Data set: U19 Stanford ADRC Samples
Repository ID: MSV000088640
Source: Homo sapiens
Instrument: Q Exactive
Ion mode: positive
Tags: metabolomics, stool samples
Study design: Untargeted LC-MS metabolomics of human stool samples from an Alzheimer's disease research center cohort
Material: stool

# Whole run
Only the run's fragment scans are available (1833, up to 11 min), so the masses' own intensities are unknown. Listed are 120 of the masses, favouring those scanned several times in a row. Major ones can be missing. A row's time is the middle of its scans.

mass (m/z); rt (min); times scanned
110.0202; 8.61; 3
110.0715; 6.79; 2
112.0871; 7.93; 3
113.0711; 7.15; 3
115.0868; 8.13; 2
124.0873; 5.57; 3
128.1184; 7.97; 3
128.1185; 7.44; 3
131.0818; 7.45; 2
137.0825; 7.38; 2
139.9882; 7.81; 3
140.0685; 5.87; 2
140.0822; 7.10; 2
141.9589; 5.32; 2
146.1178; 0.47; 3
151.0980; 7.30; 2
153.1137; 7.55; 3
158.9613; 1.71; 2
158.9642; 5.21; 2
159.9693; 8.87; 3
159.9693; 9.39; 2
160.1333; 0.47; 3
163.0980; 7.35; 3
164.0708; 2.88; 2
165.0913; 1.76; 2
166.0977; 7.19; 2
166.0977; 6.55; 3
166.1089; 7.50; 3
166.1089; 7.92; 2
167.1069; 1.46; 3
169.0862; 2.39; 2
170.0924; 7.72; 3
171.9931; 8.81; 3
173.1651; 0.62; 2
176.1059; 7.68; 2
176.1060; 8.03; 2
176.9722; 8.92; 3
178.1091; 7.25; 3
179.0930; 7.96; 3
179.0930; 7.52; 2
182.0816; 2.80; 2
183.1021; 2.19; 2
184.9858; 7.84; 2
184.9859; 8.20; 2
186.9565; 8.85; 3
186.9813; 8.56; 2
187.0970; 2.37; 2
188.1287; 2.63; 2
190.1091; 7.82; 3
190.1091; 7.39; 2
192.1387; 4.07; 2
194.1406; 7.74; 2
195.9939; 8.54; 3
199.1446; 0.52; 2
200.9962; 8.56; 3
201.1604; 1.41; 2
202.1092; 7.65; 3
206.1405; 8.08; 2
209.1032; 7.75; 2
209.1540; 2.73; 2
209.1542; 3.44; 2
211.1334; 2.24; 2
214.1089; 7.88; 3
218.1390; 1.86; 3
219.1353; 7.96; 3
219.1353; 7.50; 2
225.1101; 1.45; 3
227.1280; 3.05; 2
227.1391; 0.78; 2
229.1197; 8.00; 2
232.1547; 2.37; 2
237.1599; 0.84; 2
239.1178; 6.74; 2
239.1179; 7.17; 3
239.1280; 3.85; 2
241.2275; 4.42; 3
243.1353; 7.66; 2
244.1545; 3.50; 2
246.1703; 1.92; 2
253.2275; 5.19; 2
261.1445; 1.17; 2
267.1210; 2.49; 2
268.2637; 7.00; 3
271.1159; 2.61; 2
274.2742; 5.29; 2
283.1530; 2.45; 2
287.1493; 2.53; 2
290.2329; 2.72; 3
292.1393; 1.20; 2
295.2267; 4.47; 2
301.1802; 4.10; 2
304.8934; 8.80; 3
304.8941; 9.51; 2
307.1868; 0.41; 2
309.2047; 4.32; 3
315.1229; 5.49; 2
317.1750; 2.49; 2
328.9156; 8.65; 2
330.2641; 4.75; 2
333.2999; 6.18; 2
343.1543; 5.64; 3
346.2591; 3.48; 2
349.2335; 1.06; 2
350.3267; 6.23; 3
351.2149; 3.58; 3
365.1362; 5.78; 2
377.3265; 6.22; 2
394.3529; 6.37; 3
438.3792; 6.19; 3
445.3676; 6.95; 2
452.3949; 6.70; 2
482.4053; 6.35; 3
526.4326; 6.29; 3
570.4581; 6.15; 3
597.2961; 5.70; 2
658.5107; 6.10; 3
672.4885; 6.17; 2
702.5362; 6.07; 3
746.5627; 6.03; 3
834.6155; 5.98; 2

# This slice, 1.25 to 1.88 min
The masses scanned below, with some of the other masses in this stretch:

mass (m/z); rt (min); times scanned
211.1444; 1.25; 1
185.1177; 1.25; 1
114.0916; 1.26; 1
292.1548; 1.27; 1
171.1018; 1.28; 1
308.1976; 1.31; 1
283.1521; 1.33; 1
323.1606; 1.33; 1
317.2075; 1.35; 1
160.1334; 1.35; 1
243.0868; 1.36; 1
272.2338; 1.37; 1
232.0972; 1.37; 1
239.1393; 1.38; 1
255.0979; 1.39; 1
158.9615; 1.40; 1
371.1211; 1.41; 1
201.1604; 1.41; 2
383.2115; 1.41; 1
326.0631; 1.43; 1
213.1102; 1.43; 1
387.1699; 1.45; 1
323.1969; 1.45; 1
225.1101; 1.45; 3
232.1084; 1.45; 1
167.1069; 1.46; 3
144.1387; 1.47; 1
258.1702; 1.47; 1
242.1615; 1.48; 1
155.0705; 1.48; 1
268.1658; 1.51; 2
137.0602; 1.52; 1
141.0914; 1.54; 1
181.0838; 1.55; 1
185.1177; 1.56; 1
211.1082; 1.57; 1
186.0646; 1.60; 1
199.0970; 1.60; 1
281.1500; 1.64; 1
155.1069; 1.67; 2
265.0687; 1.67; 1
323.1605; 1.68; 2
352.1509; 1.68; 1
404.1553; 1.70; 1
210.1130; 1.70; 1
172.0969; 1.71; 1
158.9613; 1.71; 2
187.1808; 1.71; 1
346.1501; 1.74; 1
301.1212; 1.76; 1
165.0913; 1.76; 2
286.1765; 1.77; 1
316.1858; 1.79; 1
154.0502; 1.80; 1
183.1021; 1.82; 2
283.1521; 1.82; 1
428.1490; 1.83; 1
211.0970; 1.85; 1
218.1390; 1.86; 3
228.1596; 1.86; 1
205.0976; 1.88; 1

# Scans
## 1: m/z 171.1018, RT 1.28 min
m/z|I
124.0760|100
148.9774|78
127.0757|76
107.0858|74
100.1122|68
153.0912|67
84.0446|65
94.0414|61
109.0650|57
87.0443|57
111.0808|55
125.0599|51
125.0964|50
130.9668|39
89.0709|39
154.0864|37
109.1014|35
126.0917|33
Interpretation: Losses from the precursor: H2O to 153.0912, C2H6O to 125.0599, C2H4O2 to 111.0808, CH2O2 + H2O to 107.0858. Low-mass fragments fit 127.0757 C7H11O2+, 126.0917 C7H12NO+, 125.0964 C8H13O+, 125.0599 C7H9O2+, 124.0760 C7H10NO+, 111.0808 C7H11O+, 109.1014 C8H13+, 109.0650 C7H9O+, 107.0858 C8H11+, 87.0443 C4H7O2+.

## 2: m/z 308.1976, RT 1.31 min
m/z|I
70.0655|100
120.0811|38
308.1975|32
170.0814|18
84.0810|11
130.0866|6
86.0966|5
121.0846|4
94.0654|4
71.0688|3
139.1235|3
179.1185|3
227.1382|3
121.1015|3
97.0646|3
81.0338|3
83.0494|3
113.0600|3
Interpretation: Tentative composition C16H26N3O3+. (p = 0.66).
Peaks: m/z 70.0655 C4H8N+; m/z 84.0810 C5H10N+; m/z 86.0966 C5H12N+; m/z 94.0654 C6H8N+; m/z 120.0811 C8H10N+; m/z 130.0866 C6H12NO2+; m/z 170.0814 C8H12NO3+; m/z 308.1975 precursor

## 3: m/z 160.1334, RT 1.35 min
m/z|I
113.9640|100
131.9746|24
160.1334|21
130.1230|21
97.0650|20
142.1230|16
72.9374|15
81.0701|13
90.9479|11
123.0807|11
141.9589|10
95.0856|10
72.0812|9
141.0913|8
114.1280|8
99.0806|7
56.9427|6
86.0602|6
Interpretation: Ion formula C8H18NO2+; adduct and structure open. Some main peaks are unassigned, so the spectrum may be mixed.

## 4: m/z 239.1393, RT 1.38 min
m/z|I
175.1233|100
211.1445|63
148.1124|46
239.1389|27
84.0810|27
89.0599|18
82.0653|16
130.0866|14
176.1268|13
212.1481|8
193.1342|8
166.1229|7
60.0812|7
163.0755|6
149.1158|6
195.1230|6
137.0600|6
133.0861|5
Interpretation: Tentative composition C12H19N2O3+. (p = 0.82). Likely class: Carboxylic acids and derivatives.
Chance of each structure for C12H18N2O3 [M+H]+: 2-amino-6-(2-formyl-5-methylpyrrol-1-yl)hexanoic acid, Cc1ccc(C=O)n1CCCCC(N)C(=O)O (in silico) 19%; other 81%
Peaks: m/z 60.0812 C3H10N+; m/z 82.0653 C5H8N+; m/z 84.0810 C5H10N+; m/z 130.0866 C6H12NO2+; m/z 137.0600 C8H9O2+; m/z 148.1124 C10H14N+; m/z 163.0755 C10H11O2+; m/z 166.1229 C10H16NO+; m/z 175.1233 C11H15N2+; m/z 193.1342 C11H17N2O+; m/z 211.1445 C11H19N2O2+; m/z 239.1389 precursor

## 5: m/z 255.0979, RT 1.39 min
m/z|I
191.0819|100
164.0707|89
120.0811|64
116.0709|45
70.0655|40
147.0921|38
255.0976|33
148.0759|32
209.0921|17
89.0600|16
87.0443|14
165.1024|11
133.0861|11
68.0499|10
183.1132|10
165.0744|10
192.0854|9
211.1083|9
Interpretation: Ion formula C11H15N2O5+; adduct and structure open. (p = 0.99). Likely class: Carboxylic acids and derivatives.
Peaks: m/z 68.0499 C4H6N+; m/z 70.0655 C4H8N+; m/z 87.0443 C4H7O2+; m/z 89.0600 C4H9O2+; m/z 116.0709 C5H10NO2+; m/z 120.0811 C8H10N+; m/z 147.0921 C9H11N2+; m/z 148.0759 C9H10NO+; m/z 164.0707 C9H10NO2+; m/z 165.1024 C9H13N2O+; m/z 183.1132 C9H15N2O2+; m/z 191.0819 C10H11N2O2+; m/z 209.0921 C10H13N2O3+; m/z 211.1083 C10H15N2O3+; m/z 255.0976 precursor

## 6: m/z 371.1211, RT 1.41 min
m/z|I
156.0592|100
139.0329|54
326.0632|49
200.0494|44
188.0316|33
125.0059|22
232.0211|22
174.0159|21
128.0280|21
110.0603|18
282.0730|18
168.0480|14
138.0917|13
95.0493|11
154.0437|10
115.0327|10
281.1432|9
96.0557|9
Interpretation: Ion C15H23N4O3S2+, likely [M+H]+ of C15H22N4O3S2; structure open. (p = 0.98).
Peaks: m/z 95.0493 C6H7O+; m/z 96.0557 C4H6N3+; m/z 110.0603 C6H8NO+; m/z 115.0327 C4H7N2S+; m/z 125.0059 C6H5OS+; m/z 128.0280 C4H6N3S+; m/z 138.0917 C8H12NO+; m/z 139.0329 C6H7N2S+; m/z 154.0437 C6H8N3S+; m/z 156.0592 C6H10N3S+; m/z 168.0480 C8H10NOS+; m/z 174.0159 C5H8N3S2+; m/z 188.0316 C6H10N3S2+; m/z 232.0211 C7H10N3O2S2+; m/z 281.1432 C13H21N4OS+; m/z 282.0730 C12H16N3OS2+; m/z 326.0632 C13H16N3O3S2+

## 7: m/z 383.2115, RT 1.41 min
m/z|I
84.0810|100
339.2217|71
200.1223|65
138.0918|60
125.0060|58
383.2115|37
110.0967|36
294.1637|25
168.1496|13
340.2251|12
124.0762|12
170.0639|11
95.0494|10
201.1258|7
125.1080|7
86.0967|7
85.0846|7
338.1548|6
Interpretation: Ion C18H31N4O3S+, likely [M+H]+ of C18H30N4O3S; structure open. (p = 0.92). Likely class: Organonitrogen compounds.
Peaks: m/z 84.0810 C5H10N+; m/z 86.0967 C5H12N+; m/z 95.0494 C6H7O+; m/z 110.0967 C7H12N+; m/z 124.0762 C7H10NO+; m/z 125.0060 C6H5OS+; m/z 125.1080 C7H13N2+; m/z 138.0918 C8H12NO+; m/z 168.1496 C9H18N3+; m/z 170.0639 C8H12NOS+; m/z 200.1223 C9H18N3S+; m/z 294.1637 C15H24N3OS+; m/z 338.1548 C16H24N3O3S+; m/z 339.2217 C17H31N4OS+; m/z 383.2115 precursor

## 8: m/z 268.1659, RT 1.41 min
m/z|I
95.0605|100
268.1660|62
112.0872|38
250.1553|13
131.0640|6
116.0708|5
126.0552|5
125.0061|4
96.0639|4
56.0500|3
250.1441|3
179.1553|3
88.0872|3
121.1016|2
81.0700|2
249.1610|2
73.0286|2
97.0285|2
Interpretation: Ion C13H22N3O3+, likely [M+H]+ of C13H21N3O3; structure open. (p = 0.97).
Chance of each structure for C13H21N3O3 [M+H]+: O=C(O)CCCCCCC(=O)NCCc1cnc[nH]1 (in silico) 18%; other 82%
Peaks: m/z 95.0605 C5H7N2+; m/z 112.0872 C5H10N3+; m/z 116.0708 C5H10NO2+; m/z 126.0552 C6H8NO2+; m/z 250.1553 C13H20N3O2+; m/z 268.1660 precursor

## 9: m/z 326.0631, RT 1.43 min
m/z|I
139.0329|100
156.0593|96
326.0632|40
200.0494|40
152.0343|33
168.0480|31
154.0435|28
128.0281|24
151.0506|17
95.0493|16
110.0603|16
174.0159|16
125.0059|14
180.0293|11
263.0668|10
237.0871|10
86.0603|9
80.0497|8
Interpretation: Ion C13H16N3O3S2+, likely [M+H]+ of C13H15N3O3S2; structure open. (p = 0.91).
Peaks: m/z 80.0497 C5H6N+; m/z 86.0603 C4H8NO+; m/z 95.0493 C6H7O+; m/z 110.0603 C6H8NO+; m/z 125.0059 C6H5OS+; m/z 128.0281 C4H6N3S+; m/z 139.0329 C6H7N2S+; m/z 151.0506 C7H7N2O2+; m/z 152.0343 C7H6NO3+; m/z 154.0435 C6H8N3S+; m/z 156.0593 C6H10N3S+; m/z 168.0480 C8H10NOS+; m/z 174.0159 C5H8N3S2+; m/z 200.0494 C7H10N3O2S+; m/z 326.0632 precursor

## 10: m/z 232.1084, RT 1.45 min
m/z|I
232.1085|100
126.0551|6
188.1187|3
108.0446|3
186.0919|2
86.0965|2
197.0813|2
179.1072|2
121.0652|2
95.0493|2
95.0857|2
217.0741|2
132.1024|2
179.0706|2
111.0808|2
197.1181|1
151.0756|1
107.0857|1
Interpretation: Losses from the precursor: CO2 to 188.1187. Low-mass fragments fit 132.1024 C6H14NO2+, 126.0551 C6H8NO2+, 121.0652 C8H9O+, 111.0808 C7H11O+, 108.0446 C6H6NO+, 107.0857 C8H11+, 95.0857 C7H11+, 95.0493 C6H7O+, 86.0965 C5H12N+. Formula candidates: C12H14N3O2+ 0.27.

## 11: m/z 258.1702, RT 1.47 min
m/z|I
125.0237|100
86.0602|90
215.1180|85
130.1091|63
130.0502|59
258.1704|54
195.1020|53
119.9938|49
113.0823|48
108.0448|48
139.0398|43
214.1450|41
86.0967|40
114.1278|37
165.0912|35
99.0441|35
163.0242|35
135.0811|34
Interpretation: Tentative composition C13H24NO4+. (p = 0.60).
Peaks: m/z 86.0602 C4H8NO+; m/z 86.0967 C5H12N+; m/z 99.0441 C5H7O2+; m/z 108.0448 C6H6NO+; m/z 114.1278 C7H16N+; m/z 125.0237 C6H5O3+; m/z 130.0502 C5H8NO3+; m/z 135.0811 C9H11O+; m/z 139.0398 C7H7O3+; m/z 165.0912 C10H13O2+; m/z 195.1020 C11H15O3+; m/z 214.1450 C11H20NO3+; m/z 258.1704 precursor

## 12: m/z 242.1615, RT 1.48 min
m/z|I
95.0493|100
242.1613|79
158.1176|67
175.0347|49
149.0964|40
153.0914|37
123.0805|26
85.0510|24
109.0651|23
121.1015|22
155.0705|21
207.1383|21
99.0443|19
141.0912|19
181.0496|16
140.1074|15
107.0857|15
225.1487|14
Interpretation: Low-mass fragments fit 121.1015 C9H13+, 107.0857 C8H11+.

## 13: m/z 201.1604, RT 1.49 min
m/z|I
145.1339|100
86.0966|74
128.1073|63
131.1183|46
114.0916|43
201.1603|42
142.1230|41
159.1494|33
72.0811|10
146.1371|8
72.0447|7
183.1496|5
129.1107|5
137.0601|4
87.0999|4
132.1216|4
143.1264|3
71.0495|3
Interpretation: Ion C10H21N2O2+, likely [M+H]+ of C10H20N2O2; structure open. (p = 0.96).
Chance of each structure for C10H20N2O2 [M+H]+: CCC(=O)NCCCCCNC(C)=O (in silico) 12%; other 88%
Peaks: m/z 72.0447 C3H6NO+; m/z 72.0811 C4H10N+; m/z 86.0966 C5H12N+; m/z 114.0916 C6H12NO+; m/z 128.1073 C7H14NO+; m/z 131.1183 C6H15N2O+; m/z 142.1230 C8H16NO+; m/z 145.1339 C7H17N2O+; m/z 159.1494 C8H19N2O+; m/z 183.1496 C10H19N2O+; m/z 201.1603 precursor

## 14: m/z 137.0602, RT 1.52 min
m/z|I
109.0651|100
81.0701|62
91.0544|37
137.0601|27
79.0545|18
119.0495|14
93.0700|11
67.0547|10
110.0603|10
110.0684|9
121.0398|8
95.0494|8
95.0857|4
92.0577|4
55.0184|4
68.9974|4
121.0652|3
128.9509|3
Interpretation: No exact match. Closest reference: 4-Methylcatechol, Cc1ccc(O)c(O)c1 ([M+H]+ 125.0597), shifted by +12.0000 (+C). Likely C8H8O2, observed as [M+H]+. The scaffold is a hypothesis.
Peaks: m/z 55.0184 C3H3O+; m/z 67.0547 C5H7+; m/z 68.9974 C3HO2+; m/z 79.0545 C6H7+; m/z 81.0701 C6H9+; m/z 91.0544 C7H7+; m/z 93.0700 C7H9+; m/z 95.0494 C6H7O+; m/z 109.0651 C7H9O+; m/z 119.0495 C8H7O+; m/z 137.0601 precursor

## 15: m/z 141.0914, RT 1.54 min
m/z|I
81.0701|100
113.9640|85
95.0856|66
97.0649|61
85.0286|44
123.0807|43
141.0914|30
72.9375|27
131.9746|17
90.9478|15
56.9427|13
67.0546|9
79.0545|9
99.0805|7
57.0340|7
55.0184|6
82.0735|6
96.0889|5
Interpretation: Ion formula C8H13O2+; adduct and structure open. (p = 1.00).
Peaks: m/z 55.0184 C3H3O+; m/z 57.0340 C3H5O+; m/z 67.0546 C5H7+; m/z 79.0545 C6H7+; m/z 81.0701 C6H9+; m/z 85.0286 C4H5O2+; m/z 95.0856 C7H11+; m/z 97.0649 C6H9O+; m/z 99.0805 C6H11O+; m/z 123.0807 C8H11O+; m/z 141.0914 precursor

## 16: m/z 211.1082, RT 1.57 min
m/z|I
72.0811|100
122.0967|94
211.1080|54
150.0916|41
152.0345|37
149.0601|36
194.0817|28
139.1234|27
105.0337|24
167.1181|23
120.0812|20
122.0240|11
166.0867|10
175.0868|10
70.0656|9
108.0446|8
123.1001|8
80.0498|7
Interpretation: Ion C10H15N2O3+, likely [M+H]+ of C10H14N2O3; structure open. (p = 0.89).
Chance of each structure for C10H14N2O3 [M+H]+: NCCCCn1c(C=O)ccc1C(=O)O (in silico) 12%; other 88%
Peaks: m/z 70.0656 C4H8N+; m/z 72.0811 C4H10N+; m/z 80.0498 C5H6N+; m/z 105.0337 C7H5O+; m/z 108.0446 C6H6NO+; m/z 120.0812 C8H10N+; m/z 122.0240 C6H4NO2+; m/z 122.0967 C8H12N+; m/z 139.1234 C8H15N2+; m/z 149.0601 C9H9O2+; m/z 150.0916 C9H12NO+; m/z 152.0345 C7H6NO3+; m/z 166.0867 C9H12NO2+; m/z 167.1181 C9H15N2O+; m/z 175.0868 C10H11N2O+; m/z 194.0817 C10H12NO3+; m/z 211.1080 precursor

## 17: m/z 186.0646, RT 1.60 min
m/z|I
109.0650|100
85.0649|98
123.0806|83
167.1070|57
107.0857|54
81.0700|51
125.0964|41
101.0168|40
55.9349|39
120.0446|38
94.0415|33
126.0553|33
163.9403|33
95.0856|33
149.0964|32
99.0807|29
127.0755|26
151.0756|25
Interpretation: Low-mass fragments fit 126.0553 C6H8NO2+, 123.0806 C8H11O+, 109.0650 C7H9O+, 107.0857 C8H11+, 81.0700 C6H9+.

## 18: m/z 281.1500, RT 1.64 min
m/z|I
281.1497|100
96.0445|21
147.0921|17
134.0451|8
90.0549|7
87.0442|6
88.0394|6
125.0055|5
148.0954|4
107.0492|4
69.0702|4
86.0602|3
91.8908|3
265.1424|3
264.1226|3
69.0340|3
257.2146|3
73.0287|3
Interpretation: Tentative composition C14H21N2O4+. This scan alone may not settle the call. (p = 0.78).
Peaks: m/z 69.0340 C4H5O+; m/z 69.0702 C5H9+; m/z 73.0287 C3H5O2+; m/z 86.0602 C4H8NO+; m/z 87.0442 C4H7O2+; m/z 88.0394 C3H6NO2+; m/z 90.0549 C3H8NO2+; m/z 96.0445 C5H6NO+; m/z 107.0492 C7H7O+; m/z 134.0451 C4H8NO4+; m/z 147.0921 C9H11N2+; m/z 264.1226 C14H18NO4+; m/z 281.1497 precursor

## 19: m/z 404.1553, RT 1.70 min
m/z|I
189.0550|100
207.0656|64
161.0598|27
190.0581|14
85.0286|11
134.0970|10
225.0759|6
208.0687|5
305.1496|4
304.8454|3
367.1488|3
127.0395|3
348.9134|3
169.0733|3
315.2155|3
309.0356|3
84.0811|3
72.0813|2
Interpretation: Ion C17H26NO10+, likely [M+NH4]+ of C17H22O10; structure open. (p = 0.72).
Peaks: m/z 85.0286 C4H5O2+; m/z 161.0598 C10H9O2+; m/z 189.0550 C11H9O3+; m/z 207.0656 C11H11O4+; m/z 225.0759 C11H13O5+

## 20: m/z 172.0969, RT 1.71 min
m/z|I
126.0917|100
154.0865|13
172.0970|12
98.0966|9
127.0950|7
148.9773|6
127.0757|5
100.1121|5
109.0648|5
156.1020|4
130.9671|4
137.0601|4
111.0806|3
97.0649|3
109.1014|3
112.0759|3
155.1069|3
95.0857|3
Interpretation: Ion C8H14NO3+, likely [M+H]+ of C8H13NO3; structure open. (p = 0.81).
Peaks: m/z 98.0966 C6H12N+; m/z 100.1121 C6H14N+; m/z 109.0648 C7H9O+; m/z 126.0917 C7H12NO+; m/z 127.0757 C7H11O2+; m/z 154.0865 C8H12NO2+; m/z 172.0970 precursor

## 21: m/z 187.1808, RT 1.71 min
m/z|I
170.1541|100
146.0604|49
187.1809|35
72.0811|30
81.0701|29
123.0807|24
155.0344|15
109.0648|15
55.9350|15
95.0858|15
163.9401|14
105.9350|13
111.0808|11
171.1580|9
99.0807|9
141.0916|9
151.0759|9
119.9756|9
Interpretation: Ion C10H23N2O+, likely [M+H]+ of C10H22N2O; structure open. (p = 0.93).
Peaks: m/z 72.0811 C4H10N+; m/z 81.0701 C6H9+; m/z 95.0858 C7H11+; m/z 99.0807 C6H11O+; m/z 170.1541 C10H20NO+; m/z 187.1809 precursor

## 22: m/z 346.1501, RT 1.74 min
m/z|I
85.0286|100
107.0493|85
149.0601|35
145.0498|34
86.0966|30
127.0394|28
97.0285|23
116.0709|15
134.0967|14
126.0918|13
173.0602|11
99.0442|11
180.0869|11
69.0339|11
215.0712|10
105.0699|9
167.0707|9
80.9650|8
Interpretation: Ion formula C15H24NO8+; adduct and structure open. (p = 1.00). Likely class: Organooxygen compounds.
Peaks: m/z 69.0339 C4H5O+; m/z 85.0286 C4H5O2+; m/z 97.0285 C5H5O2+; m/z 99.0442 C5H7O2+; m/z 105.0699 C8H9+; m/z 107.0493 C7H7O+; m/z 127.0394 C6H7O3+; m/z 145.0498 C6H9O4+; m/z 149.0601 C9H9O2+; m/z 167.0707 C9H11O3+; m/z 173.0602 C11H9O2+; m/z 180.0869 C6H14NO5+; m/z 215.0712 C13H11O3+

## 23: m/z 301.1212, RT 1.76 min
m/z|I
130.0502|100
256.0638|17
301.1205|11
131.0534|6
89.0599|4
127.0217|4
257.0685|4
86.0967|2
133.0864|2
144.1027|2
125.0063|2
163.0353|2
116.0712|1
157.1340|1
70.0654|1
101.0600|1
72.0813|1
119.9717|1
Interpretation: Losses from the precursor: C2H7N to 256.0638. Low-mass fragments fit 130.0502 C5H8NO3+. Formula candidates: C13H21N2O4S+ 0.19.

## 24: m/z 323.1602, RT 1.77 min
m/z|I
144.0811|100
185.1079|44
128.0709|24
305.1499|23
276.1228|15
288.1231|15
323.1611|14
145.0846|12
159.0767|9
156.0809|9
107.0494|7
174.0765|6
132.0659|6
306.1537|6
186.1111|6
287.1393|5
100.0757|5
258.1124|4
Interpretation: Ion C16H23N2O5+, likely [M+H]+ of C16H22N2O5; structure open. (p = 0.94).
Chance of each structure for C16H22N2O5 [M+H]+: OCC1OC(O)C(NCCc2c[nH]c3ccccc23)C(O)C1O (in silico) 7%; NCCc1cn(C2OC(CO)C(O)C(O)C2O)c2ccccc12 6%; OCC1OC(NCCc2c[nH]c3ccccc23)C(O)C(O)C1O (in silico) 3%; other 84%
Peaks: m/z 100.0757 C5H10NO+; m/z 107.0494 C7H7O+; m/z 128.0709 C6H10NO2+; m/z 132.0659 C5H10NO3+; m/z 144.0811 C10H10N+; m/z 156.0809 C11H10N+; m/z 159.0767 C6H11N2O3+; m/z 174.0765 C7H12NO4+; m/z 185.1079 C12H13N2+; m/z 258.1124 C15H16NO3+; m/z 276.1228 C15H18NO4+; m/z 287.1393 C16H19N2O3+; m/z 288.1231 C16H18NO4+; m/z 305.1499 C16H21N2O4+; m/z 323.1611 precursor

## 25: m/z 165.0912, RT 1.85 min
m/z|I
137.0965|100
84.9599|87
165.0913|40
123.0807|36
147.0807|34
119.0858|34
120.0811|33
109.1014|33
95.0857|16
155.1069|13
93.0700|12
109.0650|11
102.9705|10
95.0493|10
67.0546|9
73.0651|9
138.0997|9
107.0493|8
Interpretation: Losses from the precursor: H2O to 147.0807, CO to 137.0965, C2H2O to 123.0807, CH2O2 to 119.0858. Low-mass fragments fit 137.0965 C9H13O+, 123.0807 C8H11O+, 120.0811 C8H10N+, 119.0858 C9H11+, 109.1014 C8H13+, 109.0650 C7H9O+, 107.0493 C7H7O+, 95.0857 C7H11+, 95.0493 C6H7O+, 93.0700 C7H9+, 73.0651 C4H9O+, 67.0546 C5H7+.

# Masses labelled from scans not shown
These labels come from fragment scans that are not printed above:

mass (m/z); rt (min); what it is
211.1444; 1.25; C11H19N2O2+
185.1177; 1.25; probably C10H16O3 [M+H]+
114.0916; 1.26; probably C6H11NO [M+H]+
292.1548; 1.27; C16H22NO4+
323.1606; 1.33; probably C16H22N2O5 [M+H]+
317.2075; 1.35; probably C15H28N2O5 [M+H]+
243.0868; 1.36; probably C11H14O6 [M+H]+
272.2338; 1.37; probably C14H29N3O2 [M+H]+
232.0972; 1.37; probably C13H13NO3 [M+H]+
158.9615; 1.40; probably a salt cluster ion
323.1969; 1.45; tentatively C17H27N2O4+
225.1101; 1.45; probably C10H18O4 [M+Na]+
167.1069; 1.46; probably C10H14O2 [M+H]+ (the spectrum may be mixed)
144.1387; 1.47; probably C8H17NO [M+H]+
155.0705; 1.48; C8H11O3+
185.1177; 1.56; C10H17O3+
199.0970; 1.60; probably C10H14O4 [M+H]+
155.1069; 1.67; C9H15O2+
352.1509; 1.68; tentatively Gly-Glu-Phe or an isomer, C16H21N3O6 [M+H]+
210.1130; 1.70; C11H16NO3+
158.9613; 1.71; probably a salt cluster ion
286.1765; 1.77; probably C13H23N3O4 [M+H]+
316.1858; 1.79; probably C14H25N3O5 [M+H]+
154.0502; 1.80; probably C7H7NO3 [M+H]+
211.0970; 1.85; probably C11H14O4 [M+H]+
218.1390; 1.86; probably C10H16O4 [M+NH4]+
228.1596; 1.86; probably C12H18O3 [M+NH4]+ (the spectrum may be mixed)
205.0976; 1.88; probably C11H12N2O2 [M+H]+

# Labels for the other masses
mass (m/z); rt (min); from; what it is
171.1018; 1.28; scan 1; unknown
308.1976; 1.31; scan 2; tentatively C16H26N3O3+
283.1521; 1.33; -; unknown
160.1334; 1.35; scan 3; probably C8H18NO2+ (the spectrum may be mixed)
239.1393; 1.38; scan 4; tentatively C12H19N2O3+
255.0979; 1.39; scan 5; C11H15N2O5+
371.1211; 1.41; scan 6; probably C15H22N4O3S2 [M+H]+
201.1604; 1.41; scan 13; probably C10H20N2O2 [M+H]+
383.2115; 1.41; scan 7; probably C18H30N4O3S [M+H]+
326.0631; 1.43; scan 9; probably C13H15N3O3S2 [M+H]+
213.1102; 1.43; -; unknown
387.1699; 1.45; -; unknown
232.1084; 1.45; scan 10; unknown
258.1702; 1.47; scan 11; tentatively C13H24NO4+
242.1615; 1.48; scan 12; unknown
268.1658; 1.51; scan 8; probably C13H21N3O3 [M+H]+
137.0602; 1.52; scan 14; probably C8H8O2 [M+H]+
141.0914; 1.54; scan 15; C8H13O2+
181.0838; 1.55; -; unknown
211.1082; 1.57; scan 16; probably C10H14N2O3 [M+H]+
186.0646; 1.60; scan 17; unknown
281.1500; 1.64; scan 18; tentatively C14H21N2O4+
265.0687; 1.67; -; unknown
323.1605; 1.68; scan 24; probably C16H22N2O5 [M+H]+
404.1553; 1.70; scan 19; probably C17H22O10 [M+NH4]+
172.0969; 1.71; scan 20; probably C8H13NO3 [M+H]+
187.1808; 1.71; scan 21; probably C10H22N2O [M+H]+
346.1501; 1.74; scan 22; C15H24NO8+
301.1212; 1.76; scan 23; unknown
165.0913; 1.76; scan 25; unknown
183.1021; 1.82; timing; probably [M+H-H2O]+ of the molecule that gives 218.1390 (C10H16O4)
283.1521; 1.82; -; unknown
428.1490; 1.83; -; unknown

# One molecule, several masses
- At 1.86 min, 2 masses probably come from one molecule, C10H16O4: 218.1390 [M+NH4]+ and 183.1021 [M+H-H2O]+.